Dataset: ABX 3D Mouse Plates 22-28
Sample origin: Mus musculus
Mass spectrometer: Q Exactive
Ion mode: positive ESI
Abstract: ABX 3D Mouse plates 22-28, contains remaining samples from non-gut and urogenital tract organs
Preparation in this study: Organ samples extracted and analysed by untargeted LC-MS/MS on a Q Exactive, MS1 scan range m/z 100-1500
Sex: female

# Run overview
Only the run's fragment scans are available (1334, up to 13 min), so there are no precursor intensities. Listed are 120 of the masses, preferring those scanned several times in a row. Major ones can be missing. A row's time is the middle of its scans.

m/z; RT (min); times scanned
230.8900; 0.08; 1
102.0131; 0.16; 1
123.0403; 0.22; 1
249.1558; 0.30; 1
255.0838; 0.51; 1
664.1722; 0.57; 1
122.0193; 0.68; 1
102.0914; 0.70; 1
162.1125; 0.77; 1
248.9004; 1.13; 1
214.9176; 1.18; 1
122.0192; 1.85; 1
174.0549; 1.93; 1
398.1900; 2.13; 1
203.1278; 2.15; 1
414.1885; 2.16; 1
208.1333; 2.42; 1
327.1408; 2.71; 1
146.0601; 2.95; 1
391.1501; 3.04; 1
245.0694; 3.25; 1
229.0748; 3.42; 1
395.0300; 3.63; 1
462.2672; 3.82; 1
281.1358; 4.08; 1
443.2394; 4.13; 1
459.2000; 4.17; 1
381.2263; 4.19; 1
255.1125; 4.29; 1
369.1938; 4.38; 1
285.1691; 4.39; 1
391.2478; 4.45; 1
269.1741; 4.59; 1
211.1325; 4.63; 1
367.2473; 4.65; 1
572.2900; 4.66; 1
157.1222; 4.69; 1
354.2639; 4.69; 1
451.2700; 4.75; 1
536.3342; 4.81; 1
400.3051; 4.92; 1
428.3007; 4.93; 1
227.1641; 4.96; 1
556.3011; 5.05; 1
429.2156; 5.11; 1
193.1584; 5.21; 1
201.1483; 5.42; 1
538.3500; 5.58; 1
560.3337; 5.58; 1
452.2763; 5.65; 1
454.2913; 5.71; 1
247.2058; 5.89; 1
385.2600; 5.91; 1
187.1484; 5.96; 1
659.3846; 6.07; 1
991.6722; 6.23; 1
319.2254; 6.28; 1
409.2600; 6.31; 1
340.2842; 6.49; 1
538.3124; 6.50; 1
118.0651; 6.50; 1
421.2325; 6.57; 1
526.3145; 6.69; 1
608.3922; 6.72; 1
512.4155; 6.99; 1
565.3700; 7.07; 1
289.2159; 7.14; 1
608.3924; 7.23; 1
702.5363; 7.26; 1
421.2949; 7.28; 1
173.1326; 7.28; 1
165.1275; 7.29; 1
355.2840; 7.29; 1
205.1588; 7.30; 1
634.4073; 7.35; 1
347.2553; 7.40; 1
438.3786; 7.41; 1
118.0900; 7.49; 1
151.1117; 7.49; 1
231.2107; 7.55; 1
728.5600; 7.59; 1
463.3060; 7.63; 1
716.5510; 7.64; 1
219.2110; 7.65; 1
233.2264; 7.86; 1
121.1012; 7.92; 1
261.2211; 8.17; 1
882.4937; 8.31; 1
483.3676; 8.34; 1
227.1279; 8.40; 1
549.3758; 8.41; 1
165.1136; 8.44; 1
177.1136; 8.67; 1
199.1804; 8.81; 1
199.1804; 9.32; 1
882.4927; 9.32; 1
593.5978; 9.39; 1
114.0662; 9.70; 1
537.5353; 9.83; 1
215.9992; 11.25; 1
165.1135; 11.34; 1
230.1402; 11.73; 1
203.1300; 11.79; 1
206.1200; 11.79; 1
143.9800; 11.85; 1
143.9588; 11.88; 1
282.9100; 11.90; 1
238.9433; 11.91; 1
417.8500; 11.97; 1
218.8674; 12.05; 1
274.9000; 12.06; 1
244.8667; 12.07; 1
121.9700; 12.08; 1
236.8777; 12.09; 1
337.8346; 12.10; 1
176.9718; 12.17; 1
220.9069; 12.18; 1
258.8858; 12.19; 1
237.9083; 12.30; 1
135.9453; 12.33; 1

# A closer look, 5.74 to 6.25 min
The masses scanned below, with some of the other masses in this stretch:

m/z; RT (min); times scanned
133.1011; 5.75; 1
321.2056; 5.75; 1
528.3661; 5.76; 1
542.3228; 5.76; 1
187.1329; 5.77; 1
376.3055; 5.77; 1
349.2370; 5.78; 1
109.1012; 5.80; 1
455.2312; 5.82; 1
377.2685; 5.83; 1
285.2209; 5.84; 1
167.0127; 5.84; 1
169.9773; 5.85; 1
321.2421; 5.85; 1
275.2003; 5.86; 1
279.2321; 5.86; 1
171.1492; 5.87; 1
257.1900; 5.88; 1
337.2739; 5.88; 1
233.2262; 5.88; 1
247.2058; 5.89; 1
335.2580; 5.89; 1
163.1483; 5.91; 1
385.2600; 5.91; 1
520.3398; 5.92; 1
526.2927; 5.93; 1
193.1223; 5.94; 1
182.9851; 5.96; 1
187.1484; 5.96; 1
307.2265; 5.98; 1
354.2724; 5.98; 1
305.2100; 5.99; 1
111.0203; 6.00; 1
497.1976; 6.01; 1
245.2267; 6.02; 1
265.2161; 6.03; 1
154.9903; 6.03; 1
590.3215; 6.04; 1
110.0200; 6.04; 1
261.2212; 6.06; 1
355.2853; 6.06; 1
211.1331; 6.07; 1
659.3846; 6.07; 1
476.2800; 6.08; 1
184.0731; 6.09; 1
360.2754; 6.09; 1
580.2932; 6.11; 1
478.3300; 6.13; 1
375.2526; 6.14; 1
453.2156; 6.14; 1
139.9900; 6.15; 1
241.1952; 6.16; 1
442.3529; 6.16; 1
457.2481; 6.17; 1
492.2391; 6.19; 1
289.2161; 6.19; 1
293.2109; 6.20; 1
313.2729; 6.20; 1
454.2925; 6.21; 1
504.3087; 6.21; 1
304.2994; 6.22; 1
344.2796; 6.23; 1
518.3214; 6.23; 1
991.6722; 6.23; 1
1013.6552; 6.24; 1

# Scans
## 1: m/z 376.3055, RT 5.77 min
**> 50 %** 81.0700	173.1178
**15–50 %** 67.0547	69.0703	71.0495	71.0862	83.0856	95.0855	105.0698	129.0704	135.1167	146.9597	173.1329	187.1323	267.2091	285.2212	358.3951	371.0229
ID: Best ion formula, uncertain: C20H42NO5+.
Assigned peaks:
187.1323 = C10H19O3+
173.1329 = C13H17+
173.1178 = C9H17O3+
135.1167 = C10H15+
129.0704 = C10H9+
105.0698 = C8H9+
95.0855 = C7H11+
83.0856 = C6H11+
81.0700 = C6H9+
71.0862 = C5H11+
71.0495 = C4H7O+
69.0703 = C5H9+
67.0547 = C5H7+

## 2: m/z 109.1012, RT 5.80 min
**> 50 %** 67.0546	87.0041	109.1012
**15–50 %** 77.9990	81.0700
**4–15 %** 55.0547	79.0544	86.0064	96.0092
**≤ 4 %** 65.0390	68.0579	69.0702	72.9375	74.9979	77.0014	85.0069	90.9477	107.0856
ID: Composition C8H13+; not identified further.

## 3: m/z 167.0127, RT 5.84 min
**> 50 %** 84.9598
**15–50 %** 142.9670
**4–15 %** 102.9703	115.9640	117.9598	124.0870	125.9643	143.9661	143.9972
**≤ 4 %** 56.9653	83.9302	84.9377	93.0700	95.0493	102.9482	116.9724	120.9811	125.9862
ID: Likely inorganic or metal-containing ion.

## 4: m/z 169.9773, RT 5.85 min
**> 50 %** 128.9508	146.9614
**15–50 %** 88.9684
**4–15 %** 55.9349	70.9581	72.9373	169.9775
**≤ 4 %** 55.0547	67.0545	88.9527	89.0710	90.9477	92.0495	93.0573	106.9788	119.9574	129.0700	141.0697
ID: Likely inorganic or metal-containing ion.

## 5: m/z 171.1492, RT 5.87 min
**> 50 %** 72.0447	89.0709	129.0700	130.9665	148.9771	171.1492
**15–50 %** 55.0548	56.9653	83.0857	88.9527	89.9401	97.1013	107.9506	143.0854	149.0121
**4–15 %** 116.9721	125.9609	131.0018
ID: Ion C9H19N2O+, likely [M+H]+ of C9H18N2O; structure open.

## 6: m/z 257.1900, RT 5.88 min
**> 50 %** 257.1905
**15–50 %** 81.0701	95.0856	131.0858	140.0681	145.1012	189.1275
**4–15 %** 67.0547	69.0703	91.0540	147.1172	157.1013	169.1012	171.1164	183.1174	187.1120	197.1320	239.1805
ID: Composition C18H25O+; not identified further.
Assigned peaks:
257.1905 = C18H25O+ (precursor)
239.1805 = C18H23+ (loss of H2O)
197.1320 = C15H17+ (loss of C3H8O)
189.1275 = C13H17O+ (loss of C5H8)
187.1120 = C13H15O+ (loss of C5H10)
183.1174 = C14H15+ (loss of C4H10O)
171.1164 = C13H15+ (loss of C5H10O)
169.1012 = C13H13+ (loss of C5H12O)
157.1013 = C12H13+
147.1172 = C11H15+
145.1012 = C11H13+
131.0858 = C10H11+
95.0856 = C7H11+
91.0540 = C7H7+
81.0701 = C6H9+
69.0703 = C5H9+
67.0547 = C5H7+

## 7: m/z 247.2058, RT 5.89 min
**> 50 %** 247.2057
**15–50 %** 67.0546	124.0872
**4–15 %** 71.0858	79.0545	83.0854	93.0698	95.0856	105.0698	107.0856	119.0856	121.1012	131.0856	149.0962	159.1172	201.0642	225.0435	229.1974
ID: Best ion formula, uncertain: C17H27O+.
Assigned peaks:
247.2057 = C17H27O+ (precursor)
159.1172 = C12H15+ (loss of C5H12O)
149.0962 = C10H13O+ (loss of C7H14)
131.0856 = C10H11+
121.1012 = C9H13+
119.0856 = C9H11+
107.0856 = C8H11+
105.0698 = C8H9+
95.0856 = C7H11+
93.0698 = C7H9+
83.0854 = C6H11+
79.0545 = C6H7+
71.0858 = C5H11+
67.0546 = C5H7+

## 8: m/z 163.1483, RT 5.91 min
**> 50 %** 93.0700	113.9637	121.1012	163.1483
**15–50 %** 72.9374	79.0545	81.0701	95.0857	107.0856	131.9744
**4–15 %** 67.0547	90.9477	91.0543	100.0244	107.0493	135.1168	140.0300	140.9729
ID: Composition C12H19+; not identified further.
Assigned peaks:
163.1483 = C12H19+ (precursor)
135.1168 = C10H15+ (loss of C2H4)
121.1012 = C9H13+ (loss of C3H6)
107.0856 = C8H11+ (loss of C4H8)
95.0857 = C7H11+ (loss of C5H8)
93.0700 = C7H9+ (loss of C5H10)
91.0543 = C7H7+ (loss of C5H12)
81.0701 = C6H9+ (loss of C6H10)
79.0545 = C6H7+ (loss of C6H12)
67.0547 = C5H7+ (loss of C7H12)

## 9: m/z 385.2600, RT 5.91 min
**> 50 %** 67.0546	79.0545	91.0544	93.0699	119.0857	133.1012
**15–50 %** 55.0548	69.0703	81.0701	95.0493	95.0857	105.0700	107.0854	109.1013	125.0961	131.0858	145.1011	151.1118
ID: Best ion formula, uncertain: C21H37O6+.
Assigned peaks:
151.1118 = C10H15O+
145.1011 = C11H13+
133.1012 = C10H13+
131.0858 = C10H11+
125.0961 = C8H13O+
119.0857 = C9H11+
109.1013 = C8H13+
107.0854 = C8H11+
105.0700 = C8H9+
95.0857 = C7H11+
95.0493 = C6H7O+
93.0699 = C7H9+
91.0544 = C7H7+
81.0701 = C6H9+
79.0545 = C6H7+
69.0703 = C5H9+
67.0546 = C5H7+
55.0548 = C4H7+

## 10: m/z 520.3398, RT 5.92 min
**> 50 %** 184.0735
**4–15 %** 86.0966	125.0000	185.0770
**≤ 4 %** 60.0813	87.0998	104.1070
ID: Likely the lipid LPC 18:2 (C26H50NO7P, [M+H]+).
Assigned peaks:
184.0735 = C5H15NO4P+
125.0000 = C2H6O4P+
86.0966 = C5H12N+

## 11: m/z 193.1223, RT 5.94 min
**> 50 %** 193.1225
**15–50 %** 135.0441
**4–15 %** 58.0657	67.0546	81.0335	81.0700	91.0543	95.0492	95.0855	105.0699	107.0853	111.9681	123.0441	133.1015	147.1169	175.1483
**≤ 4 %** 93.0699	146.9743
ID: Ion C12H17O2+, likely [M+H]+ of C12H16O2; structure open.
Assigned peaks:
193.1225 = C12H17O2+ (precursor)
147.1169 = C11H15+ (loss of CH2O2)
135.0441 = C8H7O2+ (loss of C4H10)
133.1015 = C10H13+ (loss of C2H4O2)
123.0441 = C7H7O2+ (loss of C5H10)
107.0853 = C8H11+ (loss of C4H6O2)
105.0699 = C8H9+ (loss of C4H8O2)
95.0855 = C7H11+ (loss of C5H6O2)
95.0492 = C6H7O+ (loss of C6H10O)
93.0699 = C7H9+
91.0543 = C7H7+
81.0700 = C6H9+
81.0335 = C5H5O+
67.0546 = C5H7+

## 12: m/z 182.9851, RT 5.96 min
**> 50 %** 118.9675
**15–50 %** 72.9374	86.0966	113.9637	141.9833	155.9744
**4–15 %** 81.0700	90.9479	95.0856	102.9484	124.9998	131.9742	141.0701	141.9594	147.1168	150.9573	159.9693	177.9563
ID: Likely inorganic or metal-containing ion.

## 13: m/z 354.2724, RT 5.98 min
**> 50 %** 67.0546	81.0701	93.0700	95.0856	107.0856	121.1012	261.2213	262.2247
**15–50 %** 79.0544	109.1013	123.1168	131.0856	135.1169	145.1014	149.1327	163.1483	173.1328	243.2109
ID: Tentatively the lipid MG 18:3 (C21H36O4, [M+H]+). The selected precursor is its M+1 isotope peak.

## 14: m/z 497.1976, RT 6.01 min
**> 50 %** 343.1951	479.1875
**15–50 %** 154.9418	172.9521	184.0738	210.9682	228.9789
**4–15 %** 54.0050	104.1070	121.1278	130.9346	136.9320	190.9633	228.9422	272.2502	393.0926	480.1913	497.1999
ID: Precursor loses H2O to 479.1875. Small ions: 104.1070 C5H14NO+.

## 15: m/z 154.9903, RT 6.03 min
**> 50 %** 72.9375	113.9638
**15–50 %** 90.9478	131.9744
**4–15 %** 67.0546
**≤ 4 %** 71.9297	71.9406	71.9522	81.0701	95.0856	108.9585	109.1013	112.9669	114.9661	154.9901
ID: Likely inorganic or metal-containing ion.

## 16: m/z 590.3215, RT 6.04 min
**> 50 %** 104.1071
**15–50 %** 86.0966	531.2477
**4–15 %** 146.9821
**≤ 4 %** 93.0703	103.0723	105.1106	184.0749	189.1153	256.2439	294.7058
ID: Tentatively the lipid LPC 22:6 (C30H50NO7P, [M+Na]+).
Assigned peaks:
531.2477 = C27H41NaO7P+ (loss of C3H9N)
146.9821 = C2H5NaO4P+
104.1071 = C5H14NO+
86.0966 = C5H12N+

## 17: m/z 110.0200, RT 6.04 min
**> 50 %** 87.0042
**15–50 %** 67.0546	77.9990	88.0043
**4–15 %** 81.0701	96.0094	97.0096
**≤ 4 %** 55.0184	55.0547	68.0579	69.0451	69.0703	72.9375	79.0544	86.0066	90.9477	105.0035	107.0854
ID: Likely inorganic or metal-containing ion. This scan alone may not settle the call.

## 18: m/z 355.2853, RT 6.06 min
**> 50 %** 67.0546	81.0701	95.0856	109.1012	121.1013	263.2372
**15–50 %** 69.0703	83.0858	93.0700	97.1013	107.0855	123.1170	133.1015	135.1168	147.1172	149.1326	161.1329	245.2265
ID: Ion C21H39O4+, likely [M+H]+ of C21H38O4; structure open.
Assigned peaks:
263.2372 = C18H31O+ (loss of C3H8O3)
245.2265 = C18H29+
161.1329 = C12H17+
149.1326 = C11H17+
147.1172 = C11H15+
135.1168 = C10H15+
133.1015 = C10H13+
123.1170 = C9H15+
121.1013 = C9H13+
109.1012 = C8H13+
107.0855 = C8H11+
97.1013 = C7H13+
95.0856 = C7H11+
93.0700 = C7H9+
83.0858 = C6H11+
81.0701 = C6H9+
69.0703 = C5H9+
67.0546 = C5H7+

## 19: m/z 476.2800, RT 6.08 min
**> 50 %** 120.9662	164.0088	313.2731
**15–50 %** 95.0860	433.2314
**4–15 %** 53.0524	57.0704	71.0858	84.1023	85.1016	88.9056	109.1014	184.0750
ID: Small ions: 109.1014 C8H13+, 95.0860 C7H11+, 85.1016 C6H13+, 71.0858 C5H11+, 57.0704 C4H9+.

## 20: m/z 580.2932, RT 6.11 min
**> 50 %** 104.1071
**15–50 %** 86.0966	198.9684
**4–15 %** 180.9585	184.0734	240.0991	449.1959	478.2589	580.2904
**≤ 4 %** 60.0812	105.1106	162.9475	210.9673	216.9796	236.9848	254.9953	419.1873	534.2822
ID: Small ions: 104.1071 C5H14NO+, 86.0966 C5H12N+.

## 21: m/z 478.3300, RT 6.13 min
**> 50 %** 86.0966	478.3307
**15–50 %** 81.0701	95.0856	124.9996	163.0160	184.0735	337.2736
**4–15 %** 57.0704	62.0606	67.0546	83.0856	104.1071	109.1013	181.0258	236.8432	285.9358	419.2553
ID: Likely the lipid LPC 16:0 (C24H50NO7P, [M+H-H2O]+).
Assigned peaks:
478.3307 = C24H49NO6P+ (precursor)
419.2553 = C21H40O6P+ (loss of C3H9N)
337.2736 = C21H37O3+
184.0735 = C5H15NO4P+
181.0258 = C5H10O5P+
163.0160 = C5H8O4P+
124.9996 = C2H6O4P+
109.1013 = C8H13+
104.1071 = C5H14NO+
95.0856 = C7H11+
86.0966 = C5H12N+
83.0856 = C6H11+
81.0701 = C6H9+
67.0546 = C5H7+
62.0606 = C2H8NO+
57.0704 = C4H9+

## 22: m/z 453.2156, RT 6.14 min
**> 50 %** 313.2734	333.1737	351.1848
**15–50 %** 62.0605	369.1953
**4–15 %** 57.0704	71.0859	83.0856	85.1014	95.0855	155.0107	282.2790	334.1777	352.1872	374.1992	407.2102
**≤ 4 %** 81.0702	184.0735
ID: Precursor loses CH2O2 to 407.2102. Small ions: 95.0855 C7H11+, 85.1014 C6H13+, 71.0859 C5H11+, 62.0605 C2H8NO+, 57.0704 C4H9+.

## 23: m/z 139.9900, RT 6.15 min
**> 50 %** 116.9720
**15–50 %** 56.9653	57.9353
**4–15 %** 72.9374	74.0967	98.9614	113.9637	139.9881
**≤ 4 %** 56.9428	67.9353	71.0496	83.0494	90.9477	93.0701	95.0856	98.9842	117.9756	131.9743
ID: Likely inorganic or metal-containing ion.

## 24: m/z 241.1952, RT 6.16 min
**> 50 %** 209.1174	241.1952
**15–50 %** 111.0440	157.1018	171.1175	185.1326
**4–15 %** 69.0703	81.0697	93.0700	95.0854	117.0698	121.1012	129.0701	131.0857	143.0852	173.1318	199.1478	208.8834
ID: Composition C18H25+; not identified further. Another ion of the same compound would help confirm this.

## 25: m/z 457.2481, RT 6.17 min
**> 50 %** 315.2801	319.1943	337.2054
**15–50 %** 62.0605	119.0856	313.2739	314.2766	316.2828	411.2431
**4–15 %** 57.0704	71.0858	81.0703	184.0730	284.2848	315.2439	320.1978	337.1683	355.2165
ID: Precursor loses CH2O2 to 411.2431. Small ions: 119.0856 C9H11+, 71.0858 C5H11+, 62.0605 C2H8NO+, 57.0704 C4H9+.

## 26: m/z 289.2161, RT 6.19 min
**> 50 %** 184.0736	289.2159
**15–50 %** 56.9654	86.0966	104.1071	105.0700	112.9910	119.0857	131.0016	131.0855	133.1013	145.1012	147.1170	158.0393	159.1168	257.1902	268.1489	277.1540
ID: Precursor loses CH4O to 257.1902. Small ions: 159.1168 C12H15+, 147.1170 C11H15+, 145.1012 C11H13+, 133.1013 C10H13+, 131.0855 C10H11+, 119.0857 C9H11+, 105.0700 C8H9+, 86.0966 C5H12N+.

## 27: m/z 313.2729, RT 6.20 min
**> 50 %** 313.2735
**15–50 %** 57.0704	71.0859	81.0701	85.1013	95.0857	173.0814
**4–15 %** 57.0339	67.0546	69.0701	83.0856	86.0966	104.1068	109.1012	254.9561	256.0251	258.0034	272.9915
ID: Small ions: 109.1012 C8H13+, 104.1068 C5H14NO+, 95.0857 C7H11+, 86.0966 C5H12N+, 85.1013 C6H13+, 83.0856 C6H11+, 81.0701 C6H9+, 71.0859 C5H11+, 69.0701 C5H9+, 67.0546 C5H7+, 57.0704 C4H9+, 57.0339 C3H5O+.

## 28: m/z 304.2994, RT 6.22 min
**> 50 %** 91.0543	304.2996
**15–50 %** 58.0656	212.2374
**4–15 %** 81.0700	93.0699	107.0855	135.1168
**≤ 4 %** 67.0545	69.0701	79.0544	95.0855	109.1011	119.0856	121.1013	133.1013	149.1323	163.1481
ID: Likely Benzododecinium, CCCCCCCCCCCC[N+](C)(C)Cc1ccccc1 or a close isomer (C21H38N, [M]+).
Assigned peaks:
304.2996 = C21H38N+ (precursor)
212.2374 = C14H30N+ (loss of C7H8)
163.1481 = C12H19+
149.1323 = C11H17+
135.1168 = C10H15+
121.1013 = C9H13+
107.0855 = C8H11+
95.0855 = C7H11+
93.0699 = C7H9+
91.0543 = C7H7+
81.0700 = C6H9+
79.0544 = C6H7+
69.0701 = C5H9+
67.0545 = C5H7+
58.0656 = C3H8N+

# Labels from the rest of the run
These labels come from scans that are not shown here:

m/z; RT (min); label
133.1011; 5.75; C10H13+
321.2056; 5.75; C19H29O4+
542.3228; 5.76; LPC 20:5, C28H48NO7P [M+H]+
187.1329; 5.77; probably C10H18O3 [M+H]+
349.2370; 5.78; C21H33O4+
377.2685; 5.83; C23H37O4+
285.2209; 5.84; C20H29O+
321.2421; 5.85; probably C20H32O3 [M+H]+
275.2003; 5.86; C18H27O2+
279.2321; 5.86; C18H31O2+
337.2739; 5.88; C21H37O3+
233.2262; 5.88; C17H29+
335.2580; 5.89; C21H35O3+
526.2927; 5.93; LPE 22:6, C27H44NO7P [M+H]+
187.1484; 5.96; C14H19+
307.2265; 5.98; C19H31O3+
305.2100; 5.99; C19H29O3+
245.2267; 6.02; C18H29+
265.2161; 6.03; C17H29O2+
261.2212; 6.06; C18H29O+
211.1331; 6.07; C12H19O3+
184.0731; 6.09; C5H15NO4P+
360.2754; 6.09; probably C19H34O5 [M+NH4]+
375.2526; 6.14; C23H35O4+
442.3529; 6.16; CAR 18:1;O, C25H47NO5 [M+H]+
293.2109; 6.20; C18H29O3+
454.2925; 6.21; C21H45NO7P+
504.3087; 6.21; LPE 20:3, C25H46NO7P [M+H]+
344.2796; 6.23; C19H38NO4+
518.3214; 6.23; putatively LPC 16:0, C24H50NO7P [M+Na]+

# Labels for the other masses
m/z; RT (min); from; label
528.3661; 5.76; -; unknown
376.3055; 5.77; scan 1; tentatively C20H42NO5+
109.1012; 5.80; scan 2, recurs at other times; probably C8H13+ (perhaps background, or a peak's tail)
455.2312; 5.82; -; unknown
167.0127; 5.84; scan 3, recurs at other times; probably an inorganic or metal-containing ion (perhaps background, or a peak's tail)
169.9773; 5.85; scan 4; probably an inorganic or metal-containing ion
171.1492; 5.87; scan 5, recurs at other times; probably C9H18N2O [M+H]+ (perhaps background, or a peak's tail)
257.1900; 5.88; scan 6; C18H25O+
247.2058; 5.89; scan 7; tentatively C17H27O+
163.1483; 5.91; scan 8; C12H19+
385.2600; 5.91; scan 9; tentatively C21H37O6+
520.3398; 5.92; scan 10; likely LPC 18:2, C26H50NO7P [M+H]+
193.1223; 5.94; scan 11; probably C12H16O2 [M+H]+
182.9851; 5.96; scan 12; probably an inorganic or metal-containing ion
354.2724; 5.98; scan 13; perhaps an isotope peak of C21H37O4+
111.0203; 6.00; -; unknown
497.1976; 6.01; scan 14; unknown
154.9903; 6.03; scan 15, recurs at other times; probably an inorganic or metal-containing ion (perhaps background, or a peak's tail)
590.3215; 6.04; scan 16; tentatively LPC 22:6, C30H50NO7P [M+Na]+
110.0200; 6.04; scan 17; probably an inorganic or metal-containing ion
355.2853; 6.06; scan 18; probably C21H38O4 [M+H]+
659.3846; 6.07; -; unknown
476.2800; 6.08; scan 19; unknown
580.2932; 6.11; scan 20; unknown
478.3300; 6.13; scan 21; likely LPC 16:0, C24H50NO7P [M+H-H2O]+
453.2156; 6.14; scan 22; unknown
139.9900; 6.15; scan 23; probably an inorganic or metal-containing ion
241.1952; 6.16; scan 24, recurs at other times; probably C18H25+ (perhaps background, or a peak's tail)
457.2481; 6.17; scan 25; unknown
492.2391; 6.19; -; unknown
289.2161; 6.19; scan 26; unknown
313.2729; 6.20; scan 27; unknown
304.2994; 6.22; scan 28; likely Benzododecinium or an isomer, C21H38N [M]+, usually a lab contaminant
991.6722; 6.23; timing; probably [2M+H]+ of the molecule that gives 518.3214 (putatively LPC 16:0)
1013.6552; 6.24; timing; probably [2M+Na]+ of the molecule that gives 518.3214 (putatively LPC 16:0)

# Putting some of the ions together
- At 6.23 min, 3 masses probably come from one molecule, putatively LPC 16:0 (C24H50NO7P): 518.3214 [M+Na]+, 991.6722 [2M+H]+ and 1013.6552 [2M+Na]+.